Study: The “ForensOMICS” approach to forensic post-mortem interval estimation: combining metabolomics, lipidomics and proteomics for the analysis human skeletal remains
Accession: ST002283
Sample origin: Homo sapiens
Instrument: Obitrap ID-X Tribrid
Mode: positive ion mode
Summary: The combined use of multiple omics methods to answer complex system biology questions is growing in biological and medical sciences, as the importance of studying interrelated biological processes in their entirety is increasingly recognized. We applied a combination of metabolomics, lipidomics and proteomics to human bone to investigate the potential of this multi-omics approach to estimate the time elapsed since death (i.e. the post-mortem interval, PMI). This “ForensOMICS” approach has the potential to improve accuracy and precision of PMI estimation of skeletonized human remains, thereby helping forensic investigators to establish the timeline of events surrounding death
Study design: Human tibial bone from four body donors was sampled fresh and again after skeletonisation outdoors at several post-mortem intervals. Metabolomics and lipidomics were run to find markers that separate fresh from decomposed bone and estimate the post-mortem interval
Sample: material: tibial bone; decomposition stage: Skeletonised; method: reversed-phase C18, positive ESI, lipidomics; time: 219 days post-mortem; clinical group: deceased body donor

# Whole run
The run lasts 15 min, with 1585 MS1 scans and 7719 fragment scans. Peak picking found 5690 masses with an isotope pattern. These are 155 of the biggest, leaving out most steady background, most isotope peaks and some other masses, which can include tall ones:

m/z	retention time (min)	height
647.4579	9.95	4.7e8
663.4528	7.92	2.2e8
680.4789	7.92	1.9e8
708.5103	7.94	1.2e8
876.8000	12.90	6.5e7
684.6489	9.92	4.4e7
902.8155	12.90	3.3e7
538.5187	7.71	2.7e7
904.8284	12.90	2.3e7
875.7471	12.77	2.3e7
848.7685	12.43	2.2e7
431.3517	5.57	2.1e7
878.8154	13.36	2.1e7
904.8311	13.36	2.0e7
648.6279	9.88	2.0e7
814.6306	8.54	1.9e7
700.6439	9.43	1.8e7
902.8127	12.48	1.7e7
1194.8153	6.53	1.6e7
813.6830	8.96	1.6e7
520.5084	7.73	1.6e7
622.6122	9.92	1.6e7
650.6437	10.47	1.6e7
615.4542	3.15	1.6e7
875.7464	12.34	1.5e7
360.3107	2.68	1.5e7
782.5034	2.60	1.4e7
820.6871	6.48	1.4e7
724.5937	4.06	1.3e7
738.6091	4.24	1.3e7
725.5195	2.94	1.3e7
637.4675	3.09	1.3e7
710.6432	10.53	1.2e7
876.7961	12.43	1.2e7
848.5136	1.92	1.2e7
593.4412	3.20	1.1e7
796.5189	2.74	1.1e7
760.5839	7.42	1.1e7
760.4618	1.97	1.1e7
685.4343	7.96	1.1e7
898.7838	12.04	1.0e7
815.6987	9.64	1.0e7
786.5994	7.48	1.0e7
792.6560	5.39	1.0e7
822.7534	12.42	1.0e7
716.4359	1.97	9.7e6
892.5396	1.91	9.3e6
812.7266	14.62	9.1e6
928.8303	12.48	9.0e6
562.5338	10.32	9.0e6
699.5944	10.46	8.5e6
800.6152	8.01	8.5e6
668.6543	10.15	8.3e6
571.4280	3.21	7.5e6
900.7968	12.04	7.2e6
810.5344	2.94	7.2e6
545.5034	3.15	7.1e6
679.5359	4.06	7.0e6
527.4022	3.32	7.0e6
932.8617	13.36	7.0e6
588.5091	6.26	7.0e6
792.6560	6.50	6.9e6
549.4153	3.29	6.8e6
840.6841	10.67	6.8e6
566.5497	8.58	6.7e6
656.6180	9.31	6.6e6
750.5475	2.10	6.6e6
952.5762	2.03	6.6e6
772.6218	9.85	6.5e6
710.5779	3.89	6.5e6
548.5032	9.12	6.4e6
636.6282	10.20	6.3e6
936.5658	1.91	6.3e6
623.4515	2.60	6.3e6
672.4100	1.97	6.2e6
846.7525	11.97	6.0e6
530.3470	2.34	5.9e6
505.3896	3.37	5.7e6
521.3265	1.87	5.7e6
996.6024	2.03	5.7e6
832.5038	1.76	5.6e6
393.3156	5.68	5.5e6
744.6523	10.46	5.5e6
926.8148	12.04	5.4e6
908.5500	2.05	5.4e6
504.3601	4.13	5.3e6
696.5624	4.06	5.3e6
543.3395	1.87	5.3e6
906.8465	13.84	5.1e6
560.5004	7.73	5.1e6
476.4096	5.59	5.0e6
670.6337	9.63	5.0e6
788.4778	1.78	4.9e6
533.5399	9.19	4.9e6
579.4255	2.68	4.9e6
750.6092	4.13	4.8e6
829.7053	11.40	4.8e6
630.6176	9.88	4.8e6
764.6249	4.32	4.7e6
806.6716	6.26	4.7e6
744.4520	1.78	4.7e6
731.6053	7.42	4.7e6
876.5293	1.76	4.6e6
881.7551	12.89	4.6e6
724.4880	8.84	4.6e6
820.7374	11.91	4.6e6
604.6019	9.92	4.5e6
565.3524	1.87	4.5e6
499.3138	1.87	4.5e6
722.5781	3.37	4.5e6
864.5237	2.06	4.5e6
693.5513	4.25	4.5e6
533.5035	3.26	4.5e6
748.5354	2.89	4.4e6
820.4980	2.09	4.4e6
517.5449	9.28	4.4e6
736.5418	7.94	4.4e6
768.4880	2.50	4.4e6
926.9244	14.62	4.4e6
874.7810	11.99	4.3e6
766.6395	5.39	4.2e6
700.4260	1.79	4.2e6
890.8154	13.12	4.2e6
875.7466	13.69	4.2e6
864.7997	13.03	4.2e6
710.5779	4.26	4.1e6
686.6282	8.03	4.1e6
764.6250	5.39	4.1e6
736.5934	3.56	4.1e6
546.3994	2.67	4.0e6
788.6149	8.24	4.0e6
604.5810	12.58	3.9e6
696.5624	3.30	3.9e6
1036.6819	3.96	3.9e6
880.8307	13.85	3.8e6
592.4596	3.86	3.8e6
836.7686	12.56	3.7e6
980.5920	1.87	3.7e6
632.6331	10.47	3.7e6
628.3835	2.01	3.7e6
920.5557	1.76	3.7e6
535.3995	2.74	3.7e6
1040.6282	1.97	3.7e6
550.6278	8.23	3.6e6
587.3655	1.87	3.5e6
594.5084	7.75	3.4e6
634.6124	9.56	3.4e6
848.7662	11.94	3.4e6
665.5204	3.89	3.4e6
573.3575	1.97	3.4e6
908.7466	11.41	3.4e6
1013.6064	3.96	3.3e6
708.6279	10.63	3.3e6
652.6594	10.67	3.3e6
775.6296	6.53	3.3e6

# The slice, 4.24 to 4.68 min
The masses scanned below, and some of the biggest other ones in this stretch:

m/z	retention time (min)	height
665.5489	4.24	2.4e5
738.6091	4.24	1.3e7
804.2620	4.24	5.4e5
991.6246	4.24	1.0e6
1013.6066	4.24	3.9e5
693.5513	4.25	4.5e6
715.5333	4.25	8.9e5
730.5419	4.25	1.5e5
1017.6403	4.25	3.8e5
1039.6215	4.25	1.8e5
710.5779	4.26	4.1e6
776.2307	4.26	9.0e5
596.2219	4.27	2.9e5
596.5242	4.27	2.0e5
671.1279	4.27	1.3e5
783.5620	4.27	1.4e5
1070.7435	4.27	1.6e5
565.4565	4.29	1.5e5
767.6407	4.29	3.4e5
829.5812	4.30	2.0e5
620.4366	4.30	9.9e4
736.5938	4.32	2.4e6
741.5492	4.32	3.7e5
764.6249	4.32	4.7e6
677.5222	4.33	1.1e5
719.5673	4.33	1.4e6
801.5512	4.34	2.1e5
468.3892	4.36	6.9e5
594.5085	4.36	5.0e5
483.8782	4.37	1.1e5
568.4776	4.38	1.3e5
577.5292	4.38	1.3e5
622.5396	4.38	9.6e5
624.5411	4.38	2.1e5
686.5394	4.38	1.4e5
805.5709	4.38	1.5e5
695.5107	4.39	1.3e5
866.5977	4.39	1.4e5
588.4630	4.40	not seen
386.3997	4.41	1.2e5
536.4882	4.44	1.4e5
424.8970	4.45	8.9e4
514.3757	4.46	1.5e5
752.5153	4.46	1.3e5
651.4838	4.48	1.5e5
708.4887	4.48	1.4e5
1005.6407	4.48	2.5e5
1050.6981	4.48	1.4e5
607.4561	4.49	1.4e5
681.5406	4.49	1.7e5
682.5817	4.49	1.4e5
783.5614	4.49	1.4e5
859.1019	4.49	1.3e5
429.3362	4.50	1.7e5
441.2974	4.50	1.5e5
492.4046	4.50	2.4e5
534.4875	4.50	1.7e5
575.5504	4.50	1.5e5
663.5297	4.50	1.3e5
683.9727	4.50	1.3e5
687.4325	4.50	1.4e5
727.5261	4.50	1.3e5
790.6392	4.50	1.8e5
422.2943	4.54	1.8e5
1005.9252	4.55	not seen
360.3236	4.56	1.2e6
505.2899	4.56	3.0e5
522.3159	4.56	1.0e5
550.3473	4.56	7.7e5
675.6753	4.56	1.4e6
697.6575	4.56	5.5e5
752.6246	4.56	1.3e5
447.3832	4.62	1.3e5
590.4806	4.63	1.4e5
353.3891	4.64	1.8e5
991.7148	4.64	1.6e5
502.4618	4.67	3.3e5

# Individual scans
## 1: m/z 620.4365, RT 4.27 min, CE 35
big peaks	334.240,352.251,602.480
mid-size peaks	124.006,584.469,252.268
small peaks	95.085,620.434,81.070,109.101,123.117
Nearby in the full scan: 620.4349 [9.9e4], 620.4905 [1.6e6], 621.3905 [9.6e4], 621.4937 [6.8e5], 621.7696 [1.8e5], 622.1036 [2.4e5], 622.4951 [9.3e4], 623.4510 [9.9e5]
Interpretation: Composition C32H62NO10+; not identified further. This scan alone may not settle the call. The spectrum may be mixed.

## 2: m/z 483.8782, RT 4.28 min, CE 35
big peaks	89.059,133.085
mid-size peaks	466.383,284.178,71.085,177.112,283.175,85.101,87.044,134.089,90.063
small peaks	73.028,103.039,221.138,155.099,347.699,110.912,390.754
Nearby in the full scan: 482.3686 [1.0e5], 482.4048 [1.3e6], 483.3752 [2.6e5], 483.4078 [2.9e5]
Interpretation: By mass alone: 89.059 C4H9O2+, 87.044 C4H7O2+, 85.101 C6H13+, 73.028 C3H5O2+, 71.085 C5H11+. Commonly read as 89.059 (polyethylene glycol unit), though other structures fit.

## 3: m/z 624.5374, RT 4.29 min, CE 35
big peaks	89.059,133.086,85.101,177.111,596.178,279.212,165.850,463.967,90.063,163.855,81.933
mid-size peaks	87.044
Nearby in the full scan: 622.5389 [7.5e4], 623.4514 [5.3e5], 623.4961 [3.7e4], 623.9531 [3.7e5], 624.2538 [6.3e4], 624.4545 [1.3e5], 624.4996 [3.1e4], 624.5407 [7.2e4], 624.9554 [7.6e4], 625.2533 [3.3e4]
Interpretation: Best ion formula, uncertain: C34H74NO8+. This scan alone may not settle the call. The spectrum may be mixed.
Chance of each structure for C34H70O8 [M+NH4]+: CCCCCCCCCCOCCOCCOCCOCCOCCOCCOCCOCCCCCCCCCC 0.10 | something else 0.90

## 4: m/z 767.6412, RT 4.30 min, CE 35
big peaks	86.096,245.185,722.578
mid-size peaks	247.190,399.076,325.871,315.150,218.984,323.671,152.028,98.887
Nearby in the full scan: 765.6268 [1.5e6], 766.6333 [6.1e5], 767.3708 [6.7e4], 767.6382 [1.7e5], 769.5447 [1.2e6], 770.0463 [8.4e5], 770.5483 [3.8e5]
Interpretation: Best ion formula, uncertain: C45H88N2O5P+.

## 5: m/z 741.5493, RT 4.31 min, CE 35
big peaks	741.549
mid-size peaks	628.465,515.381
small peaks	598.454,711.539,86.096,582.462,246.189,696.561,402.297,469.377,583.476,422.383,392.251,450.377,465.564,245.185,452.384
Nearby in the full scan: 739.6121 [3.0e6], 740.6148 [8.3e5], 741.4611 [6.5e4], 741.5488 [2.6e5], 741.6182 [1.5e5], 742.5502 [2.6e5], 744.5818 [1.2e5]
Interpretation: Losses from the precursor: CH2O to 711.539. By mass alone: 86.096 C5H12N+. Commonly read as 86.096 (leucine or isoleucine immonium), though other structures fit.

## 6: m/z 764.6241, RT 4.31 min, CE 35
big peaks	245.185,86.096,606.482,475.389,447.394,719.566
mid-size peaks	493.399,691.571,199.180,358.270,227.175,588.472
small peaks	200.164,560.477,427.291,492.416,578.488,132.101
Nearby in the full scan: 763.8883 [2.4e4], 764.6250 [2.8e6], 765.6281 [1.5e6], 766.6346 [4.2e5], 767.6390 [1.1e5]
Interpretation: Losses from the precursor: C2H7N to 719.566. By mass alone: 132.101 C6H14NO2+, 86.096 C5H12N+. Commonly read as 86.096 (leucine or isoleucine immonium), though other structures fit.

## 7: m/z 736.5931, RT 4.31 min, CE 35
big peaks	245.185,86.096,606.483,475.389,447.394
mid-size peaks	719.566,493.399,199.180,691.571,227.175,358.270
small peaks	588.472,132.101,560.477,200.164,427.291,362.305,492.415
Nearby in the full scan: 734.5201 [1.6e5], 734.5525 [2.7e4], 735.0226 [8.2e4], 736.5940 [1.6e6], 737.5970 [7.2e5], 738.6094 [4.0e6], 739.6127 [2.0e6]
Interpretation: Losses from the precursor: NH3 to 719.566, CH3NO to 691.571. By mass alone: 132.101 C6H14NO2+, 86.096 C5H12N+. Commonly read as 86.096 (leucine or isoleucine immonium), though other structures fit.

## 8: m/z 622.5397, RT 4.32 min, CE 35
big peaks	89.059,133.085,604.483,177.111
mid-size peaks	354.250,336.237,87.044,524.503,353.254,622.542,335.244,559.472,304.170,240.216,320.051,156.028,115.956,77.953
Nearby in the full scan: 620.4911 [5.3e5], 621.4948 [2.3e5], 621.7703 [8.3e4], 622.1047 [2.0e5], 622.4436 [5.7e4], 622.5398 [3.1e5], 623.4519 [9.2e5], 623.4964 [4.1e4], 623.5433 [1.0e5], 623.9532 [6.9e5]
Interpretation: By mass alone: 89.059 C4H9O2+, 87.044 C4H7O2+. Commonly read as 89.059 (polyethylene glycol unit), though other structures fit.

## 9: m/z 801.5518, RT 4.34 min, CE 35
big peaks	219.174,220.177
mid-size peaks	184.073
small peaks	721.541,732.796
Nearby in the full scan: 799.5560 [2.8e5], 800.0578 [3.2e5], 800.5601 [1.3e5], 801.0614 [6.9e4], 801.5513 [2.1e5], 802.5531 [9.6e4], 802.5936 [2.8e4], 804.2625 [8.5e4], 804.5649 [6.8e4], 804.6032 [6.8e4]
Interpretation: [M+NH4]+ of C48H69N3O6; a weak lead is Irganox 3114, CC(C)(C)c1cc(Cn2c(=O)n(Cc3cc(C(C)(C)C)c(O)c(C(C)(C)C)c3)c(=O)n(Cc3cc(C(C)(C)C)c(O)c(C(C)(C)C)c3)c2=O)cc(C(C)(C)C)c1O or something close to it. This scan alone may not settle the call.
Chance of each structure for C48H69N3O6 [M+NH4]+: Irganox 3114, CC(C)(C)c1cc(Cn2c(=O)n(Cc3cc(C(C)(C)C)c(O)c(C(C)(C)C)c3)c(=O)n(Cc3cc(C(C)(C)C)c(O)c(C(C)(C)C)c3)c2=O)cc(C(C)(C)C)c1O 0.28 | something else 0.72

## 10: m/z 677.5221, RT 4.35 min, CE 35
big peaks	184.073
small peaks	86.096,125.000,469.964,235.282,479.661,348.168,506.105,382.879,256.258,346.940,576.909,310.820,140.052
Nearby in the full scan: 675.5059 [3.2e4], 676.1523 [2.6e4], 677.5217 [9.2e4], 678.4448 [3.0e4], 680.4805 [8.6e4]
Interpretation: Fragment formulas: 184.073 C5H15NO4P+, 86.096 C5H12N+. Best ion formula, uncertain: C36H74N2O7P+.

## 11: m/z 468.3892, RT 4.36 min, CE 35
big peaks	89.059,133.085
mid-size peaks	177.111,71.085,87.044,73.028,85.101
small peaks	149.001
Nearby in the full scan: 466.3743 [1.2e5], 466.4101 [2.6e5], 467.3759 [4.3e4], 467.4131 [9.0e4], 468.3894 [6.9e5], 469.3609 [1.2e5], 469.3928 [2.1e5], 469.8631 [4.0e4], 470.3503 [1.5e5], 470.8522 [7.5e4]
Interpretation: Assigned ions: 87.044 C4H7O2+, 85.101 C6H13+, 73.028 C3H5O2+, 71.085 C5H11+. Likely formula C24H50O7 ([M+NH4]+, ion C24H54NO7+). Class: Organooxygen compounds.
Chance of each structure for C24H50O7 [M+NH4]+: Hexaethylene glycol monododecyl ether, CCCCCCCCCCCCOCCOCCOCCOCCOCCOCCO 0.09 | CCCCCCCCCCC(C)OCCOCCOCCOCCOCCOCCO (in silico) 0.05 | CCCCCCCC(CCCC)OCCOCCOCCOCCOCCOCCO 0.04 | something else 0.82

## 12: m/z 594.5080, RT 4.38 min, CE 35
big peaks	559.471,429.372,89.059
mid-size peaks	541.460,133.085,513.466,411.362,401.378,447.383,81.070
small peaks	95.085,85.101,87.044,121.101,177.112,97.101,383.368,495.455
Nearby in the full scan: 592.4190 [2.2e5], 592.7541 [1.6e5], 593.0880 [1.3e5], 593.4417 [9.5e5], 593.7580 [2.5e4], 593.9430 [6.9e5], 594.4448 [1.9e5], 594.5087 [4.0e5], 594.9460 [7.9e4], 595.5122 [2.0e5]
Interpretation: Fragment formulas: 559.471 C36H63O4+, 541.460 C36H61O3+, 513.466 C35H61O2+. Likely formula C36H64O5 ([M+NH4]+, ion C36H68NO5+).

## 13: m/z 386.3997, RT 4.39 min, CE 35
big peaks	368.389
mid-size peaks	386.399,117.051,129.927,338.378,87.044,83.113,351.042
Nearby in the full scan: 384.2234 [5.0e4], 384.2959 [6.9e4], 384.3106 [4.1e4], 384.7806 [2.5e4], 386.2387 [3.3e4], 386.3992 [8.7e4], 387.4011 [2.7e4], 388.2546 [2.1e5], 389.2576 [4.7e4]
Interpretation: Best ion formula, uncertain: C24H52NO2+. This scan alone may not settle the call.

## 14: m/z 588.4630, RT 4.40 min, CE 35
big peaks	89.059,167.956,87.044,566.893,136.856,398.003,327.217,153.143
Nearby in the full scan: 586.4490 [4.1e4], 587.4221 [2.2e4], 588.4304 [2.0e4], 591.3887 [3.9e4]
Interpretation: Best ion formula, uncertain: C36H62NO5+. This scan alone may not settle the call.

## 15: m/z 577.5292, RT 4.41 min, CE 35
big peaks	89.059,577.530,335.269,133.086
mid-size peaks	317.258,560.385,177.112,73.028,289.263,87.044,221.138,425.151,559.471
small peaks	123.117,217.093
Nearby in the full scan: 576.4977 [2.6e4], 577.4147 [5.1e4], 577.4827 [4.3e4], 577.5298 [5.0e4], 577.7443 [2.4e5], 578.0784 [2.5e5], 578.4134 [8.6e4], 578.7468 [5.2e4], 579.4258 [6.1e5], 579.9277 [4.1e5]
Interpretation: By mass alone: 123.117 C9H15+, 89.059 C4H9O2+, 87.044 C4H7O2+, 73.028 C3H5O2+. Commonly read as 89.059 (polyethylene glycol unit), though other structures fit. The spectrum may be mixed.

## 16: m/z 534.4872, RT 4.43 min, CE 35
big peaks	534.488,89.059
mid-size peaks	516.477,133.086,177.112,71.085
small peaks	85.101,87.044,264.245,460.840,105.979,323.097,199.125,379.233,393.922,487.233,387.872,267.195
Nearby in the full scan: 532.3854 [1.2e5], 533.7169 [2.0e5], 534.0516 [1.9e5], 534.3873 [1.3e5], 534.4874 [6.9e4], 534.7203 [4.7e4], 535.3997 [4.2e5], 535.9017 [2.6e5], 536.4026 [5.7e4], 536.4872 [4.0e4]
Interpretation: Losses from the precursor: H2O to 516.477. By mass alone: 89.059 C4H9O2+, 87.044 C4H7O2+, 85.101 C6H13+, 71.085 C5H11+. Commonly read as 89.059 (polyethylene glycol unit), though other structures fit. The spectrum may be mixed.

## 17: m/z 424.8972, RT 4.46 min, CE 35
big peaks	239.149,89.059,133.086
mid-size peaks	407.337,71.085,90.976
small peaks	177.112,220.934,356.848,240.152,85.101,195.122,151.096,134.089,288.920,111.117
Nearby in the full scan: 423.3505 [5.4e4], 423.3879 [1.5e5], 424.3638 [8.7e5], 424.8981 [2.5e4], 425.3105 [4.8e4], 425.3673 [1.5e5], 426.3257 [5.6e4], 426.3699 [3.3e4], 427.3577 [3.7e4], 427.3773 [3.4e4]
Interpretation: By mass alone: 89.059 C4H9O2+, 85.101 C6H13+, 71.085 C5H11+. Commonly read as 89.059 (polyethylene glycol unit), though other structures fit. The spectrum may be mixed.

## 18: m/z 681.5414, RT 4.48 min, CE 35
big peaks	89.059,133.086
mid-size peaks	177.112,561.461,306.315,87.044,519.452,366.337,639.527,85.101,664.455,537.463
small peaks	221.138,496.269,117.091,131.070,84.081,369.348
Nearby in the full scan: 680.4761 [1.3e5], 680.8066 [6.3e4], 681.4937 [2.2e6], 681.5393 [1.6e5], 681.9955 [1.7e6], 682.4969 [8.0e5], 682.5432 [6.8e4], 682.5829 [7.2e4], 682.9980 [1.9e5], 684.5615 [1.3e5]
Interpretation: By mass alone: 131.070 C6H11O3+, 117.091 C6H13O2+, 89.059 C4H9O2+, 87.044 C4H7O2+, 85.101 C6H13+. Commonly read as 89.059 (polyethylene glycol unit), though other structures fit. The spectrum may be mixed.

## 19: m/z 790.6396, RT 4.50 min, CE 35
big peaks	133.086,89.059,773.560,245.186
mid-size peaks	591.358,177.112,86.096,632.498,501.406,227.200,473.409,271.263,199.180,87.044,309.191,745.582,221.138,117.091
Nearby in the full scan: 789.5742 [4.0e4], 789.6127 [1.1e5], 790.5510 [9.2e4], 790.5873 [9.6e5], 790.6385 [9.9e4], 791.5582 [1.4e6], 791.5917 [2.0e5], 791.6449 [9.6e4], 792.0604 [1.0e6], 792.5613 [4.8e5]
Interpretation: By mass alone: 117.091 C6H13O2+, 89.059 C4H9O2+, 87.044 C4H7O2+, 86.096 C5H12N+. Commonly read as 89.059 (polyethylene glycol unit), 86.096 (leucine or isoleucine immonium), though other structures fit. The spectrum may be mixed.

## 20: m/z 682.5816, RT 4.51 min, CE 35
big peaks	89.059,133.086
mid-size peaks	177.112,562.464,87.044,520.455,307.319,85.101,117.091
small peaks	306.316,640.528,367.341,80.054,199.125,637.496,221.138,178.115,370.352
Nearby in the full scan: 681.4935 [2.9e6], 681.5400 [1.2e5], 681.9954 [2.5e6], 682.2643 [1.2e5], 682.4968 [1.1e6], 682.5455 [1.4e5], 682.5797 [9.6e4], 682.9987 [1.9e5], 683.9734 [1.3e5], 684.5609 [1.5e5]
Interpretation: Likely formula C37H76O9 ([M+NH4]+, ion C37H80NO9+). Class: Organooxygen compounds. The spectrum may be mixed.
Chance of each structure for C37H76O9 [M+NH4]+: CCCCCCCCCCCCCCCCCCOCC(C)OCC(C)OCC(C)OCCOCCOCCOCCOCCO (in silico) 0.06 | CCCCCCCCCCCCCCCOCCOCCOCCOCCOCCOCCOCCOCCOCCCCCC 0.04 | CCCCCCCCCCCCCCCCCCCCCOCCOCCOCCOCCOCCOCCOCCOCCO (in silico) 0.04 | CCCCCCCCCCCCCCCCCCCOCC(C)OCC(C)OCCOCCOCCOCCOCCOCCO (in silico) 0.03 | something else 0.83

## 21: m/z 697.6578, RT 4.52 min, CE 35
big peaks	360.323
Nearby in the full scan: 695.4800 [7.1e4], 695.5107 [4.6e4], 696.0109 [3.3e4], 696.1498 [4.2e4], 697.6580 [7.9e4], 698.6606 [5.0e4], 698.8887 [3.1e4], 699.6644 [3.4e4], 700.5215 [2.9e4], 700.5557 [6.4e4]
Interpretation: Composition C44H86N2NaO2+; not identified further. This ion alone may not settle the call.

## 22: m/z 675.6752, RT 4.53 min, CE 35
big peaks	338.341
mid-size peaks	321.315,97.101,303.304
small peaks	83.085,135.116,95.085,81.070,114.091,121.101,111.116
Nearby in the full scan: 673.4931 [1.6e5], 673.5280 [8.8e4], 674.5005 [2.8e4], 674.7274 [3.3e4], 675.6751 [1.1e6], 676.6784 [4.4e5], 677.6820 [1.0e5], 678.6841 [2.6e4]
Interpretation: Fragment formulas: 338.341 C22H44NO+, 321.315 C22H41O+. Composition C44H87N2O2+; not identified further.

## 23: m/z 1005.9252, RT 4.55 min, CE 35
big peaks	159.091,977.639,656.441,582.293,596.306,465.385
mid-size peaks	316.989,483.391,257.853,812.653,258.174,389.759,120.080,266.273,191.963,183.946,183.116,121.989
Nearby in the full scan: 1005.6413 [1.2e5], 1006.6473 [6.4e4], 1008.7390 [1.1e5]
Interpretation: By mass alone: 159.091 C10H11N2+, 120.080 C8H10N+. Commonly read as 159.091 (tryptophan immonium), 120.080 (phenylalanine immonium), though other structures fit.

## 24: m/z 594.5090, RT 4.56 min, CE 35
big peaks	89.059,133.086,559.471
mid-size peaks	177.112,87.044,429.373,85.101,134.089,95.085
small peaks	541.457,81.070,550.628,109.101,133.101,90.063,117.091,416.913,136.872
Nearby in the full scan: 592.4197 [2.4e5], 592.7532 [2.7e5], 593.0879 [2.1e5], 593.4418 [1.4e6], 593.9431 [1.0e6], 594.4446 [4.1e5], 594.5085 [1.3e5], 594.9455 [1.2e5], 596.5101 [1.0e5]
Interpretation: Likely formula C36H64O5 ([M+NH4]+, ion C36H68NO5+).

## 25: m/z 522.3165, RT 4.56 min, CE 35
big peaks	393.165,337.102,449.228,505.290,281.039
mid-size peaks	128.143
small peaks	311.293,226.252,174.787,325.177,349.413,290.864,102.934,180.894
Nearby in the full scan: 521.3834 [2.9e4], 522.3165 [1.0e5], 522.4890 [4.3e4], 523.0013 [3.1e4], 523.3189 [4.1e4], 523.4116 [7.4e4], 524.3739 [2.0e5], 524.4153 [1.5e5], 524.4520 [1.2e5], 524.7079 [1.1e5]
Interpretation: Fragments: 505.290 C27H41N2O7+, 449.228 C23H33N2O7+, 393.165 C19H25N2O7+, 337.102 C15H17N2O7+, 281.039 C11H9N2O7+, 128.143 C8H18N+. Level 4: C27H44N3O7+.

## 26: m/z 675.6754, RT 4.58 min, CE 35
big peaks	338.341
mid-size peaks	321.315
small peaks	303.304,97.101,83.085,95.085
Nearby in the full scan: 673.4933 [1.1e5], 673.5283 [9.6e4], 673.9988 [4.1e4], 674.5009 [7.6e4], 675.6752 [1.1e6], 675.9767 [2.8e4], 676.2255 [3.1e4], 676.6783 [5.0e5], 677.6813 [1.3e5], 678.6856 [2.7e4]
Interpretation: Composition C44H87N2O2+; not identified further.

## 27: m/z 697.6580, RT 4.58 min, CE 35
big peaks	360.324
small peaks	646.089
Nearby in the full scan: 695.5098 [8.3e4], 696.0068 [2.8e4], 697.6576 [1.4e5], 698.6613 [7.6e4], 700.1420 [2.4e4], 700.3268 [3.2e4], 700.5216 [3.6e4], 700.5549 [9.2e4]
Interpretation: Composition C44H86N2NaO2+; not identified further. This ion alone may not settle the call.

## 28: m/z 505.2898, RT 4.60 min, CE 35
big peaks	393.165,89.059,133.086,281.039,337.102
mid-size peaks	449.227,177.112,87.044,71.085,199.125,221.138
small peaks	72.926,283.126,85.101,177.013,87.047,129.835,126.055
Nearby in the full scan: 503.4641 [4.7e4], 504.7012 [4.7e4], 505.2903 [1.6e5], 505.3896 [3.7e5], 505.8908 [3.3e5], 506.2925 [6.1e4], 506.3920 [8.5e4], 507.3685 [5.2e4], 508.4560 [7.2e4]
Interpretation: Candidate ion formulas, none certain: C27H41N2O7+ 0.76. Losses from the precursor: C4H8 to 449.227. By mass alone: 126.055 C6H8NO2+, 89.059 C4H9O2+, 87.044 C4H7O2+, 85.101 C6H13+, 71.085 C5H11+. Commonly read as 89.059 (polyethylene glycol unit), though other structures fit. The spectrum may be mixed.

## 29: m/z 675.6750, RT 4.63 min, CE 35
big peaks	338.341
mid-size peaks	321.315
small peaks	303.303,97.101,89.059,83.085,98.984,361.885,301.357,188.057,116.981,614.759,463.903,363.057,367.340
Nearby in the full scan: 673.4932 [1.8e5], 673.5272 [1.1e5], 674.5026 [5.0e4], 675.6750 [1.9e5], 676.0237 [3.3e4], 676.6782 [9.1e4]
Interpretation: Composition C44H87N2O2+; not identified further.

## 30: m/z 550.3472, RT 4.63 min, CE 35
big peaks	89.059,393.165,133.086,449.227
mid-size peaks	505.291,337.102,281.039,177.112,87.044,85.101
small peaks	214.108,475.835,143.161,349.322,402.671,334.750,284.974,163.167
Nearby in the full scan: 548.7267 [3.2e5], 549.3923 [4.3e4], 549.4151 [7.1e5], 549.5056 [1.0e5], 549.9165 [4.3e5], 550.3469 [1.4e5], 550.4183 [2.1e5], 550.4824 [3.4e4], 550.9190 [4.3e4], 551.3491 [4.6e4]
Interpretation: Candidate ion formulas, none certain: C29H48N3O7+ 0.57. If right, neutral C29H47N3O7, [M+H]+. If C29H48N3O7+: fragment formulas: 505.291 C27H41N2O7+, 449.227 C23H33N2O7+, 393.165 C19H25N2O7+, 337.102 C15H17N2O7+, 281.039 C11H9N2O7+, 87.044 C4H7O2+. The spectrum may be mixed.

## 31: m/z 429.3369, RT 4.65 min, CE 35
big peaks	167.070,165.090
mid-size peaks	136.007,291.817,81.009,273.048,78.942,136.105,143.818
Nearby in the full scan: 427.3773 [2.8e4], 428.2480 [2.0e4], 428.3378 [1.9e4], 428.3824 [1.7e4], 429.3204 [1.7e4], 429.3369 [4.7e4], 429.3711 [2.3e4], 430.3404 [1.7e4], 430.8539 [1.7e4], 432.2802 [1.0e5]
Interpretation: Best ion formula, uncertain: C28H45O3+. This scan alone may not settle the call.

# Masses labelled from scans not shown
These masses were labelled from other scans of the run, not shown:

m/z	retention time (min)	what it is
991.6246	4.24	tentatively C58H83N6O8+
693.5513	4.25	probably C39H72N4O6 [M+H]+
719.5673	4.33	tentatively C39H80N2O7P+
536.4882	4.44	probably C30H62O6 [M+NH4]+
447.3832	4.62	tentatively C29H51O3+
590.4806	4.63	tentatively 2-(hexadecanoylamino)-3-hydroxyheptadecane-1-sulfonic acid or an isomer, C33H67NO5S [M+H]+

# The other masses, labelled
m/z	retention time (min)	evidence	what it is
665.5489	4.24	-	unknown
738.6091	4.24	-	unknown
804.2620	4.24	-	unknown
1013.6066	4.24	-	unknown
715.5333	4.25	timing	probably [M+Na]+ of the molecule that gives 693.5513 (C39H72N4O6)
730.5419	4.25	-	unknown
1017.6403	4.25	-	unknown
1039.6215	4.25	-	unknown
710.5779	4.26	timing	probably [M+NH4]+ of the molecule that gives 693.5513 (C39H72N4O6)
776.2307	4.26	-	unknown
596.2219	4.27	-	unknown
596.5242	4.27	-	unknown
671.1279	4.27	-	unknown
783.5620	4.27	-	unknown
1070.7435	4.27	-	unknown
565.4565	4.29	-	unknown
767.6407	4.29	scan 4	tentatively C45H88N2O5P+
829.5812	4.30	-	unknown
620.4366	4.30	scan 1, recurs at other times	probably C32H62NO10+ (the spectrum may be mixed) (perhaps background, or a peak's tail)
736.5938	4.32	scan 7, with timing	probably [M+NH4]+ of the molecule that gives 719.5673 (tentatively C39H79N2O7P)
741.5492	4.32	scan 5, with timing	probably [M+Na]+ of the molecule that gives 719.5673 (tentatively C39H79N2O7P)
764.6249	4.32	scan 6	unknown
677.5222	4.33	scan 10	tentatively C36H74N2O7P+
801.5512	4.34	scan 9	tentatively Irganox 3114 or an isomer, C48H69N3O6 [M+NH4]+, usually a lab contaminant
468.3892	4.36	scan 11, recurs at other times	probably C24H50O7 [M+NH4]+ (perhaps background, or a peak's tail)
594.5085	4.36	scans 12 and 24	probably C36H64O5 [M+NH4]+
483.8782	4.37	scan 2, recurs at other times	unknown (perhaps background, or a peak's tail)
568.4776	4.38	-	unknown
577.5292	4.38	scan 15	unknown
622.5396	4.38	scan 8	unknown
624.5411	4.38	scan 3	tentatively C34H74NO8+ (the spectrum may be mixed)
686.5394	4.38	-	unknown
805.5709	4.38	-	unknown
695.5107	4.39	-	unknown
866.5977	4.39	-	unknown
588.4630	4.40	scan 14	tentatively C36H62NO5+ (not in the survey scan, so doubtful)
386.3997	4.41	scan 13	tentatively C24H52NO2+
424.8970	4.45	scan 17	unknown
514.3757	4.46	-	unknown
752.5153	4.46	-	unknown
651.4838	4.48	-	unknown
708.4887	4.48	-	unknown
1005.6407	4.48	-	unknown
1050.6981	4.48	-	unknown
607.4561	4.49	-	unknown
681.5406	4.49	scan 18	unknown
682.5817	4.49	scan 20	probably C37H76O9 [M+NH4]+ (the spectrum may be mixed)
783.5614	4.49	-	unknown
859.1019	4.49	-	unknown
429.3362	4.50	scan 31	tentatively C28H45O3+
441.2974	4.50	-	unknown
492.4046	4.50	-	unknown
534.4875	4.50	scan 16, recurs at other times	unknown (perhaps background, or a peak's tail)
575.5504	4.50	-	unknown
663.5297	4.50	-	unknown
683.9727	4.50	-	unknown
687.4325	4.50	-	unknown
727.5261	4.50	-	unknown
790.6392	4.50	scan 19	unknown
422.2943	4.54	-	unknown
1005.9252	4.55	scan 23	unknown
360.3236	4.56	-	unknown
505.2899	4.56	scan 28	unknown
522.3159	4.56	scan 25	C27H44N3O7+
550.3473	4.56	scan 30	unknown
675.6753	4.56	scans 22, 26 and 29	C44H87N2O2+
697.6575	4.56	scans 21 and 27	probably C44H86N2NaO2+
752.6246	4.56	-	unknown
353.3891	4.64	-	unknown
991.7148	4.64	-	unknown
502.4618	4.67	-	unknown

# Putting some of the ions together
- At 4.25 min, 3 masses probably come from one molecule, C39H72N4O6: 693.5513 [M+H]+, 715.5333 [M+Na]+ and 710.5779 [M+NH4]+.
- At 4.33 min, 3 masses probably come from one molecule, C39H79N2O7P: 719.5673 [M+H]+, 741.5492 [M+Na]+ and 736.5938 [M+NH4]+.